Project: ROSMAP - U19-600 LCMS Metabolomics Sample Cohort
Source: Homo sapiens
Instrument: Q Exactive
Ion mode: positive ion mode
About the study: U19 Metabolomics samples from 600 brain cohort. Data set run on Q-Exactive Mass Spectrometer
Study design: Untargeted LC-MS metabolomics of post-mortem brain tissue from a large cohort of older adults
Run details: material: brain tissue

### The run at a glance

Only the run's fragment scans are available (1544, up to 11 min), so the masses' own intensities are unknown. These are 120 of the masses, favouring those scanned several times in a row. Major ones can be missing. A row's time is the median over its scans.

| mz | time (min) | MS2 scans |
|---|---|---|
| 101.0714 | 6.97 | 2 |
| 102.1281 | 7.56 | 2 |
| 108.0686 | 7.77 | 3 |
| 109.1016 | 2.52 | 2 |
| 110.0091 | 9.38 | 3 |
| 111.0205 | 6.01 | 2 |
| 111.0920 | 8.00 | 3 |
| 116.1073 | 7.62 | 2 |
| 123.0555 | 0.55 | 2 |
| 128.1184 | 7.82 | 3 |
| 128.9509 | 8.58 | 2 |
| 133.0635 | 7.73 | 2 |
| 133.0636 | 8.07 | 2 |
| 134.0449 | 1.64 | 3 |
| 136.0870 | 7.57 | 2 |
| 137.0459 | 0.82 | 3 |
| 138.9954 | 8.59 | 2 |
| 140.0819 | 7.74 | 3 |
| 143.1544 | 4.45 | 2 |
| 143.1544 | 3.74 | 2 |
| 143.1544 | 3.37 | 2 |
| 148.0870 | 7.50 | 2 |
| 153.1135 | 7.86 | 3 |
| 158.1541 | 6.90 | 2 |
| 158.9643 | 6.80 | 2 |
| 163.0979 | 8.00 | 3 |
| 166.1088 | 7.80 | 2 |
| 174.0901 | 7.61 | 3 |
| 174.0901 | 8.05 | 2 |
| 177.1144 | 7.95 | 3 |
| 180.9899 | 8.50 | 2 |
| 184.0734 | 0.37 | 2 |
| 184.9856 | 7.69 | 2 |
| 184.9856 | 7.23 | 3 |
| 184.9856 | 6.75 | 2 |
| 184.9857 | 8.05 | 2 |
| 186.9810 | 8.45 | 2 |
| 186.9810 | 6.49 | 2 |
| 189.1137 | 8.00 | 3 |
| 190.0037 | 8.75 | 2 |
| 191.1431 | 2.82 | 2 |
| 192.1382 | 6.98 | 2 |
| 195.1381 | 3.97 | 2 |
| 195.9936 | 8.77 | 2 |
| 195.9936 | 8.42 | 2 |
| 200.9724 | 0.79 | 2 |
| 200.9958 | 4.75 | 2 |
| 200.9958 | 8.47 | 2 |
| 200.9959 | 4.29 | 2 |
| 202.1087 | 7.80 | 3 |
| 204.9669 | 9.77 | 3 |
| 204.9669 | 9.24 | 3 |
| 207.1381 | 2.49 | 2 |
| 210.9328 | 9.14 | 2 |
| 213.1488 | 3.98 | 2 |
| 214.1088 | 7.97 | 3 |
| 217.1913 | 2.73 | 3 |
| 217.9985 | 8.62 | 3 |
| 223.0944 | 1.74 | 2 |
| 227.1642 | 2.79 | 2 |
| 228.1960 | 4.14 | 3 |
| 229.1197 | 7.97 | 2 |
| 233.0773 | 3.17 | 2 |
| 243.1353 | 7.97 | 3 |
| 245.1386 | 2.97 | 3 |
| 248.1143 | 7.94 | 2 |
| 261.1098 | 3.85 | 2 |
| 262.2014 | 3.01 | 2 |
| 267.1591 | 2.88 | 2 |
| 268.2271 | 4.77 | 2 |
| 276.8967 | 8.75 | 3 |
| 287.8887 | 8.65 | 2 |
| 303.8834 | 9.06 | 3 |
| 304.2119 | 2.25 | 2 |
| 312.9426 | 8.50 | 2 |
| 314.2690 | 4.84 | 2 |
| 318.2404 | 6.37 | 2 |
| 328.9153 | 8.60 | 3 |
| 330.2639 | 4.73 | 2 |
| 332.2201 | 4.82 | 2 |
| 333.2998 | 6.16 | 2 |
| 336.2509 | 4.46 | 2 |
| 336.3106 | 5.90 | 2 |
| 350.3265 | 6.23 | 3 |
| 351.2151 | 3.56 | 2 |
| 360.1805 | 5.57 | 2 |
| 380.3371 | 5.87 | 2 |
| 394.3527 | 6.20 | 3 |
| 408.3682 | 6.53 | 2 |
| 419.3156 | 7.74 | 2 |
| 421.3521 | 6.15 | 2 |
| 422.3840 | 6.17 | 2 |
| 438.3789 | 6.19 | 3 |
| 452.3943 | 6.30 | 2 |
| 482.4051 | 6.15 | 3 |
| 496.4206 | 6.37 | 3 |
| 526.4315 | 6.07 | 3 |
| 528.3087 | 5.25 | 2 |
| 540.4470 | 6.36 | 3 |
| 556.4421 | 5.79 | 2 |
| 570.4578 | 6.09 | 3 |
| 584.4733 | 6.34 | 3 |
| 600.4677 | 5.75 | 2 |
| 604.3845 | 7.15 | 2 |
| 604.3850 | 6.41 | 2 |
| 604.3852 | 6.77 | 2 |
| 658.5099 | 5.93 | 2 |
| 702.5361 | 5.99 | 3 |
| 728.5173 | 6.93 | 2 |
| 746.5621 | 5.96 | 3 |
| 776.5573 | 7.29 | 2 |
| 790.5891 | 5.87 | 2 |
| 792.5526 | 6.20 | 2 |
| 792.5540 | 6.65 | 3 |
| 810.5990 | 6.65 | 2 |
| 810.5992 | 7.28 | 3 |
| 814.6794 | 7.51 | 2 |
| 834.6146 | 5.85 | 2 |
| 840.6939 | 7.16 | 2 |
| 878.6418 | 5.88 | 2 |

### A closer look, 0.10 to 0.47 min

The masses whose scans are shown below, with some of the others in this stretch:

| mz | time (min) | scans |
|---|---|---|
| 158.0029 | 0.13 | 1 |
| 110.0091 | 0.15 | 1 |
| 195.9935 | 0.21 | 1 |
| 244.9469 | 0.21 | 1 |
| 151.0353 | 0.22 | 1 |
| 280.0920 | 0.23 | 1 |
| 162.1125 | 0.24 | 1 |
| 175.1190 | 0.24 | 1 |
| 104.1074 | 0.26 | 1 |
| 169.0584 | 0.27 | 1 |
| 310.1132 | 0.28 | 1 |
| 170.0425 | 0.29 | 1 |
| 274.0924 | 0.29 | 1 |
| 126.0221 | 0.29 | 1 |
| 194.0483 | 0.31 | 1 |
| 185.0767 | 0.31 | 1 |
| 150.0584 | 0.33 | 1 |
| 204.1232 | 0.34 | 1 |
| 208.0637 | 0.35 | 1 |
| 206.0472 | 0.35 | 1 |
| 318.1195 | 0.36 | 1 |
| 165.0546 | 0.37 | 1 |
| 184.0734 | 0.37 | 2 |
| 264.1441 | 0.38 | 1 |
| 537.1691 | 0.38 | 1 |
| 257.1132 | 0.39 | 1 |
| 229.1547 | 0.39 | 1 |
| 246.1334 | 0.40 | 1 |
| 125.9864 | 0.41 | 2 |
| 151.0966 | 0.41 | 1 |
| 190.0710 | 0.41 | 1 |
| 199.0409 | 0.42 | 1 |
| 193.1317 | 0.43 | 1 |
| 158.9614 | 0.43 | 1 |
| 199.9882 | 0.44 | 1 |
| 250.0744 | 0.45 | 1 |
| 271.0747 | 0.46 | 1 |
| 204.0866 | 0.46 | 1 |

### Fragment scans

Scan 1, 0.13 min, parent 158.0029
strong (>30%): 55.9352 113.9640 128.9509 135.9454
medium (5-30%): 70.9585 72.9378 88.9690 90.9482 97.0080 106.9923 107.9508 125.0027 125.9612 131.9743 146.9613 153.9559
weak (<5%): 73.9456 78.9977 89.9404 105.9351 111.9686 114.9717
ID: Likely inorganic or metal-containing ion. (p = 0.80)

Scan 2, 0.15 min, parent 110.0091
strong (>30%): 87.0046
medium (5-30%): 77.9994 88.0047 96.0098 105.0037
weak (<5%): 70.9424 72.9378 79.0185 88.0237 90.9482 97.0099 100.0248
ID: Reads as magnesium adduct ion (MgC3H4NO2+). (p = 0.94)

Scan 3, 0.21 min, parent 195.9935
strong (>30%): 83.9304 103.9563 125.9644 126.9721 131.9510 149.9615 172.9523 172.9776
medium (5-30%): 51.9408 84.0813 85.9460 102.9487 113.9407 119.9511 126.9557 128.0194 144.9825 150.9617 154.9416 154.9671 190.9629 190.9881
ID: Likely inorganic or metal-containing ion. (p = 0.80)

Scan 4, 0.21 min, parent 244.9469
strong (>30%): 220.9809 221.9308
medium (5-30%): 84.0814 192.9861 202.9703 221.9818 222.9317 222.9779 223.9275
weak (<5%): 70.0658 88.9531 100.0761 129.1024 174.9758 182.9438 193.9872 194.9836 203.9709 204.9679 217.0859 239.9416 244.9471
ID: Likely inorganic or metal-containing ion. (p = 0.80)

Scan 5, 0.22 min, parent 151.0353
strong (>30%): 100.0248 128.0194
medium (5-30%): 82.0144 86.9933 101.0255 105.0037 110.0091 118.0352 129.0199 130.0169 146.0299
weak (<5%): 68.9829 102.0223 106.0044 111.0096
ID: Reads as magnesium adduct ion (MgC5H7N2O2+). (p = 0.79)

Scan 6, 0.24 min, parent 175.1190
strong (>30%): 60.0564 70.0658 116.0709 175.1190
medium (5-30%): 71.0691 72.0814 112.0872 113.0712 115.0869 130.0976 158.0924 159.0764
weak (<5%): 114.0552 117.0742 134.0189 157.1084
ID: [M+H]+ of C6H14N4O2; best candidate, uncertain: Arginine, NC(N)=NCCCC(N)C(=O)O. (p = 0.68). Class: Carboxylic acids and derivatives.
Ranked candidates for C6H14N4O2 [M+H]+:
Arginine, NC(N)=NCCCC(N)C(=O)O 0.68
none of these 0.32

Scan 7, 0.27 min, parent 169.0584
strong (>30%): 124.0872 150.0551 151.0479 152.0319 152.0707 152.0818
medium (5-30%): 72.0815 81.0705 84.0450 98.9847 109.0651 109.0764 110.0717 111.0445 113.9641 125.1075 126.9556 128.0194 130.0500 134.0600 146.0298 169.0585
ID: [M+Na]+ of C5H10N2O3; best candidate, uncertain: Glutamine, NC(=O)CCC(N)C(=O)O. (p = 0.57).
Ranked candidates for C5H10N2O3 [M+Na]+:
Glutamine, NC(=O)CCC(N)C(=O)O 0.57
none of these 0.43

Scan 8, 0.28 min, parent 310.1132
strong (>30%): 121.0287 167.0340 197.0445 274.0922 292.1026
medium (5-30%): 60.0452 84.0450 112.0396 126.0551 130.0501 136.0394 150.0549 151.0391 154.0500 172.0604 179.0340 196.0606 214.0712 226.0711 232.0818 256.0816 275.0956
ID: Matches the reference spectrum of N-acetylneuraminate. Formula C11H19NO9, ion [M+H]+, structure CC(=O)NC1C(O)CC(O)(C(=O)O)OC1C(O)C(O)CO. The spectrum does not separate it from Aceneuramic acid (CC(=O)NC(C(O)CC(=O)C(=O)O)C(O)C(O)C(O)CO).

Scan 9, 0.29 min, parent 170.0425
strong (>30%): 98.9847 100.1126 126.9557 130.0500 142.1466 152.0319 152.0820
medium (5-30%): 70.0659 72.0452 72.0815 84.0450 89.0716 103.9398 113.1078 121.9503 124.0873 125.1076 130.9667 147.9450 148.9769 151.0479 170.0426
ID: Ion C5H9NNaO4+, likely [M+Na]+ of C5H9NO4; structure open. Some main peaks are unassigned, so the spectrum may be mixed.

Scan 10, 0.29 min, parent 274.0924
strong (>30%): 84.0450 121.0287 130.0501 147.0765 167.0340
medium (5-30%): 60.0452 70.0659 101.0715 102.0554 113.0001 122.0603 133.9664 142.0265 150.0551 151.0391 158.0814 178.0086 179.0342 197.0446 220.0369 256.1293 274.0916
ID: Appears at about the same time as scan 8, and together they fit one molecule, C11H19NO9, as [M+H]+ there and [M+H-2H2O]+ here. The ion is then C11H16NO7+.

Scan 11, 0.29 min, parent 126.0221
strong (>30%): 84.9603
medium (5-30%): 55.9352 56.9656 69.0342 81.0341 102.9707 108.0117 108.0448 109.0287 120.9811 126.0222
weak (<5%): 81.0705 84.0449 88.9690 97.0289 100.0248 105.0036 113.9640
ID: The ion is C2H8NO3S+. Some main peaks are unassigned, so the spectrum may be mixed.

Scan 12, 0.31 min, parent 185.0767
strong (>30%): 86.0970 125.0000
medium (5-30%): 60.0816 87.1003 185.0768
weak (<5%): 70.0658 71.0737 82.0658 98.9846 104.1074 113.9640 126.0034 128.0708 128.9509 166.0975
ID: C5H15NO4P, seen as [M]+; assigned to Phosphocholine, C[N+](C)(C)CCOP(=O)([O-])O. What was isolated is the M+1 isotope of that ion. (p = 0.90)

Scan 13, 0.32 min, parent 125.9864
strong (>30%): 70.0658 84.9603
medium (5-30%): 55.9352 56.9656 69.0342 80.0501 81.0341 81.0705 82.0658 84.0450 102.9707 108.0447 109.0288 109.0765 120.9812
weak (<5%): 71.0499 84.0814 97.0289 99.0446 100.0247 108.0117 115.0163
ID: Reads as calcium adduct ion (CaC3H4NO2+). (p = 0.65)

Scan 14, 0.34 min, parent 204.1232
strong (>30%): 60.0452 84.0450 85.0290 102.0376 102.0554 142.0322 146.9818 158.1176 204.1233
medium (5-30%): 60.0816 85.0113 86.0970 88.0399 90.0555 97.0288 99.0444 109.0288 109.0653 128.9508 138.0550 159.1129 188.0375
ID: The ion is C9H18NO4+. (p = 0.99)

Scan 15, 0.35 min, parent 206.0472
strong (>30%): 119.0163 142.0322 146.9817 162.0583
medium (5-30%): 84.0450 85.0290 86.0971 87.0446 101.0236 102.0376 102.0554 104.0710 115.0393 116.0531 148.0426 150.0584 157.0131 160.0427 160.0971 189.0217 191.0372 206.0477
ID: Losses from the precursor: NH3 to 189.0217, CO2 to 162.0583, CH2O2 + H2O to 142.0322. Fragments with one fitting formula: 115.0393 C5H7O3+, 104.0710 C4H10NO2+, 86.0971 C5H12N+, 85.0290 C4H5O2+, 84.0450 C4H6NO+. Possible markers: 86.0971 (leucine or isoleucine immonium), 84.0450 (glutamate or glutamine fragment).

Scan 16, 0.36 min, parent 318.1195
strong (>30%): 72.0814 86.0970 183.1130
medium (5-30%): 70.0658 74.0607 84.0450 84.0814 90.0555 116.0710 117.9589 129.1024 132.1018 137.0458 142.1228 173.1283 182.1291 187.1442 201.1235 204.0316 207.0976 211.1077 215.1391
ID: Fragments with one fitting formula: 142.1228 C8H16NO+, 137.0458 C5H5N4O+, 132.1018 C6H14NO2+, 90.0555 C3H8NO2+, 86.0970 C5H12N+. Possible markers: 86.0970 (leucine or isoleucine immonium).

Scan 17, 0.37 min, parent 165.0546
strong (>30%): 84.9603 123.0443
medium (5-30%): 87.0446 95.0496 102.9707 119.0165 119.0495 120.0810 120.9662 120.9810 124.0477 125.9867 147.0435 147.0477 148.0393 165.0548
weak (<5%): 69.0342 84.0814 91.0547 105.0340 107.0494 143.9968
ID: The ion is C9H9O3+.

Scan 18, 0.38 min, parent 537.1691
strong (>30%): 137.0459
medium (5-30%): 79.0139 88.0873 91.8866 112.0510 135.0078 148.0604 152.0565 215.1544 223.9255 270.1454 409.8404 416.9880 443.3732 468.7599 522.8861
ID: Ion formula probably C20H25N8O10+. A better scan would help confirm this. (p = 0.74).
Ranked candidates for C10H12N4O5 [2M+H]+:
Inosine, O=c1nc[nH]c2c1ncn2C1OC(CO)C(O)C1O 0.17
none of these 0.83

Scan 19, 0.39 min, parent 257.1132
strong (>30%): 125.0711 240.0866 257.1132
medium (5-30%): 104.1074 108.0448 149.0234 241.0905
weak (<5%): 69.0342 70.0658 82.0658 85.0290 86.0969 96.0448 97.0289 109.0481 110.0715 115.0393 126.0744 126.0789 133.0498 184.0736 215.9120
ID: [M+H]+ of C11H16N2O5; best candidate, uncertain: 1-(beta-Ribofuranosyl)-1,4-dihydronicotinamide, NC(=O)C1=CN(C2OC(CO)C(O)C2O)C=CC1. (p = 0.53).
Ranked candidates for C11H16N2O5 [M+H]+:
1-(beta-Ribofuranosyl)-1,4-dihydronicotinamide, NC(=O)C1=CN(C2OC(CO)C(O)C2O)C=CC1 0.53
O=C(NC1OC(CO)C(O)C1O)C1=CN=CCC1 0.04
none of these 0.43

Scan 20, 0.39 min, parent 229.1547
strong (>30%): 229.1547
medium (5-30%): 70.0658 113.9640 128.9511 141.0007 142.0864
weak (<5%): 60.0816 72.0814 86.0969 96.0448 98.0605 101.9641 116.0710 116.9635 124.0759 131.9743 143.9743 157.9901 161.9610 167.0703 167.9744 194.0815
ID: The ion is C11H21N2O3+.

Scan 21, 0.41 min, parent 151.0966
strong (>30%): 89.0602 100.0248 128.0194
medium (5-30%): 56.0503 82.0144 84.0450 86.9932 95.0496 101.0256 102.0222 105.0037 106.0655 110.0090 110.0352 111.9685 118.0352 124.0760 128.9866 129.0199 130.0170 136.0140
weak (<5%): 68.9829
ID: The ion is C6H15O4+. Some main peaks are unassigned, so the spectrum may be mixed.

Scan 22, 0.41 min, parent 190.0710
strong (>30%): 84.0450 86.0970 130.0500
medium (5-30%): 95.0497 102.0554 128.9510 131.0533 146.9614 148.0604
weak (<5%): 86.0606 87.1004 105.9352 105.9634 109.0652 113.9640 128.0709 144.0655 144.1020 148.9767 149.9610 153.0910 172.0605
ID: [M+H]+ of C7H11NO5; best candidate, uncertain: N-acetyl-dl-glutamic acid, CC(=O)NC(CCC(=O)O)C(=O)O. (p = 0.60). Class: Carboxylic acids and derivatives.
Ranked candidates for C7H11NO5 [M+H]+:
N-acetyl-dl-glutamic acid, CC(=O)NC(CCC(=O)O)C(=O)O 0.60
none of these 0.40

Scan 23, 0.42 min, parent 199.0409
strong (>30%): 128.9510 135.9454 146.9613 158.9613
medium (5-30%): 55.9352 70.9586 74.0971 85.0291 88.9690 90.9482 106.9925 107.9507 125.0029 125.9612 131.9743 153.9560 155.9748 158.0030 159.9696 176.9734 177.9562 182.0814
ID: Likely inorganic or metal-containing ion. (p = 0.80)

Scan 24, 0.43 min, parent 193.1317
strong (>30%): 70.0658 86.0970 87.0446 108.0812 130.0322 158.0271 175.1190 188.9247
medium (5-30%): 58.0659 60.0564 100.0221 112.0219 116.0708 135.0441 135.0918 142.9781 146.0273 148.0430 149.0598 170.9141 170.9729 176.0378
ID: Fragments with one fitting formula: 135.0918 C8H11N2+, 86.0970 C5H12N+. Possible markers: 86.0970 (leucine or isoleucine immonium).

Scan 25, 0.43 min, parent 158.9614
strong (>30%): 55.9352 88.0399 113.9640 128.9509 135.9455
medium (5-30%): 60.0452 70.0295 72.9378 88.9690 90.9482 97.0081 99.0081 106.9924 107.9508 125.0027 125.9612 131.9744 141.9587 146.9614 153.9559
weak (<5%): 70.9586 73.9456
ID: Likely salt cluster ion. (p = 0.80)

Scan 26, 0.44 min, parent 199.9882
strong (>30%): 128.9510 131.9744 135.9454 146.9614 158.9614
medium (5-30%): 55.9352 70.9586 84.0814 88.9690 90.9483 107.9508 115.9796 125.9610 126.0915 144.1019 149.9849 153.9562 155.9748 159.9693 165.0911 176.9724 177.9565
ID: Likely inorganic or metal-containing ion. (p = 0.80)

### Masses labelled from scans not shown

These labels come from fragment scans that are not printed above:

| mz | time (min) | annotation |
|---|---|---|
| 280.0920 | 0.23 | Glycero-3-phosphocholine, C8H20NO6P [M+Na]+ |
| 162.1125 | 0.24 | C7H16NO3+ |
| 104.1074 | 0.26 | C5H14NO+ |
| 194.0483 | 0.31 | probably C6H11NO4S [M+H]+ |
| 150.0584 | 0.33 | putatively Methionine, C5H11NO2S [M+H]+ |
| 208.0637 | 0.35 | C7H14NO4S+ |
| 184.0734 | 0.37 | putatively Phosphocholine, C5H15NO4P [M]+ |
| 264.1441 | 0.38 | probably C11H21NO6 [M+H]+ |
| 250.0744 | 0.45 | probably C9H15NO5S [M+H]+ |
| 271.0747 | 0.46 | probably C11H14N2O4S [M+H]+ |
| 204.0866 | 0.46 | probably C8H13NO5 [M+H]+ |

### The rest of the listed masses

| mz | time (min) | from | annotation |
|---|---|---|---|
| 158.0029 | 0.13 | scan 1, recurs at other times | probably an inorganic or metal-containing ion (perhaps background, or a peak's tail) |
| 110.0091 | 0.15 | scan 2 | probably a magnesium adduct ion |
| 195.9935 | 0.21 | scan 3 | probably an inorganic or metal-containing ion |
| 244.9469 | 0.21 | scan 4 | probably an inorganic or metal-containing ion |
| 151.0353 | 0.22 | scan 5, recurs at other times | probably a magnesium adduct ion (perhaps background, or a peak's tail) |
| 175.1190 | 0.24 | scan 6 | tentatively Arginine, C6H14N4O2 [M+H]+ |
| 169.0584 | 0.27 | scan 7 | tentatively Glutamine, C5H10N2O3 [M+Na]+ |
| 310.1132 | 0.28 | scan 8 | putatively N-acetylneuraminate or an isomer, C11H19NO9 [M+H]+ |
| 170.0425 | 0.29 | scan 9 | probably C5H9NO4 [M+Na]+ (the spectrum may be mixed) |
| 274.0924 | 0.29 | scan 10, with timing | probably [M+H-2H2O]+ of the molecule that gives 310.1132 (putatively N-acetylneuraminate or an isomer) |
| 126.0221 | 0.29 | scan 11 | probably C2H8NO3S+ (the spectrum may be mixed) |
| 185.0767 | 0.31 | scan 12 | perhaps an isotope peak of C5H15NO4P+ |
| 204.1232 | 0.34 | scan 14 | C9H18NO4+ |
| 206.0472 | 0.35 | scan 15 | unknown |
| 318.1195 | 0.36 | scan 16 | unknown |
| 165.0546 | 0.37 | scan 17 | probably C9H9O3+ |
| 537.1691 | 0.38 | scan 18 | tentatively C20H25N8O10+ |
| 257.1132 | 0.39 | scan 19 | tentatively 1-(beta-Ribofuranosyl)-1,4-dihydronicotinamide, C11H16N2O5 [M+H]+ |
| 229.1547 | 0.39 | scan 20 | probably C11H21N2O3+ |
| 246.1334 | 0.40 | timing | probably [M+H-H2O]+ of the molecule that gives 264.1441 (C11H21NO6) |
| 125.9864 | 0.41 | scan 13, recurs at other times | probably a calcium adduct ion (perhaps background, or a peak's tail) |
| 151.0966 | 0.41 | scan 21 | probably C6H15O4+ (the spectrum may be mixed) |
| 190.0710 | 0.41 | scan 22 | tentatively N-acetyl-dl-glutamic acid, C7H11NO5 [M+H]+ |
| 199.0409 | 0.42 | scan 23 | probably an inorganic or metal-containing ion |
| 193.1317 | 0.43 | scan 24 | unknown |
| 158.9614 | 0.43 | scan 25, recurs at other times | probably a salt cluster ion (perhaps background, or a peak's tail) |
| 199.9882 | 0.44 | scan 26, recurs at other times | probably an inorganic or metal-containing ion (perhaps background, or a peak's tail) |

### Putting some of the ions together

- At 0.28 min, 2 masses probably come from one molecule, putatively N-acetylneuraminate or an isomer (C11H19NO9): 310.1132 [M+H]+ and 274.0924 [M+H-2H2O]+.
- At 0.38 min, 2 masses probably come from one molecule, C11H21NO6: 264.1441 [M+H]+ and 246.1334 [M+H-H2O]+.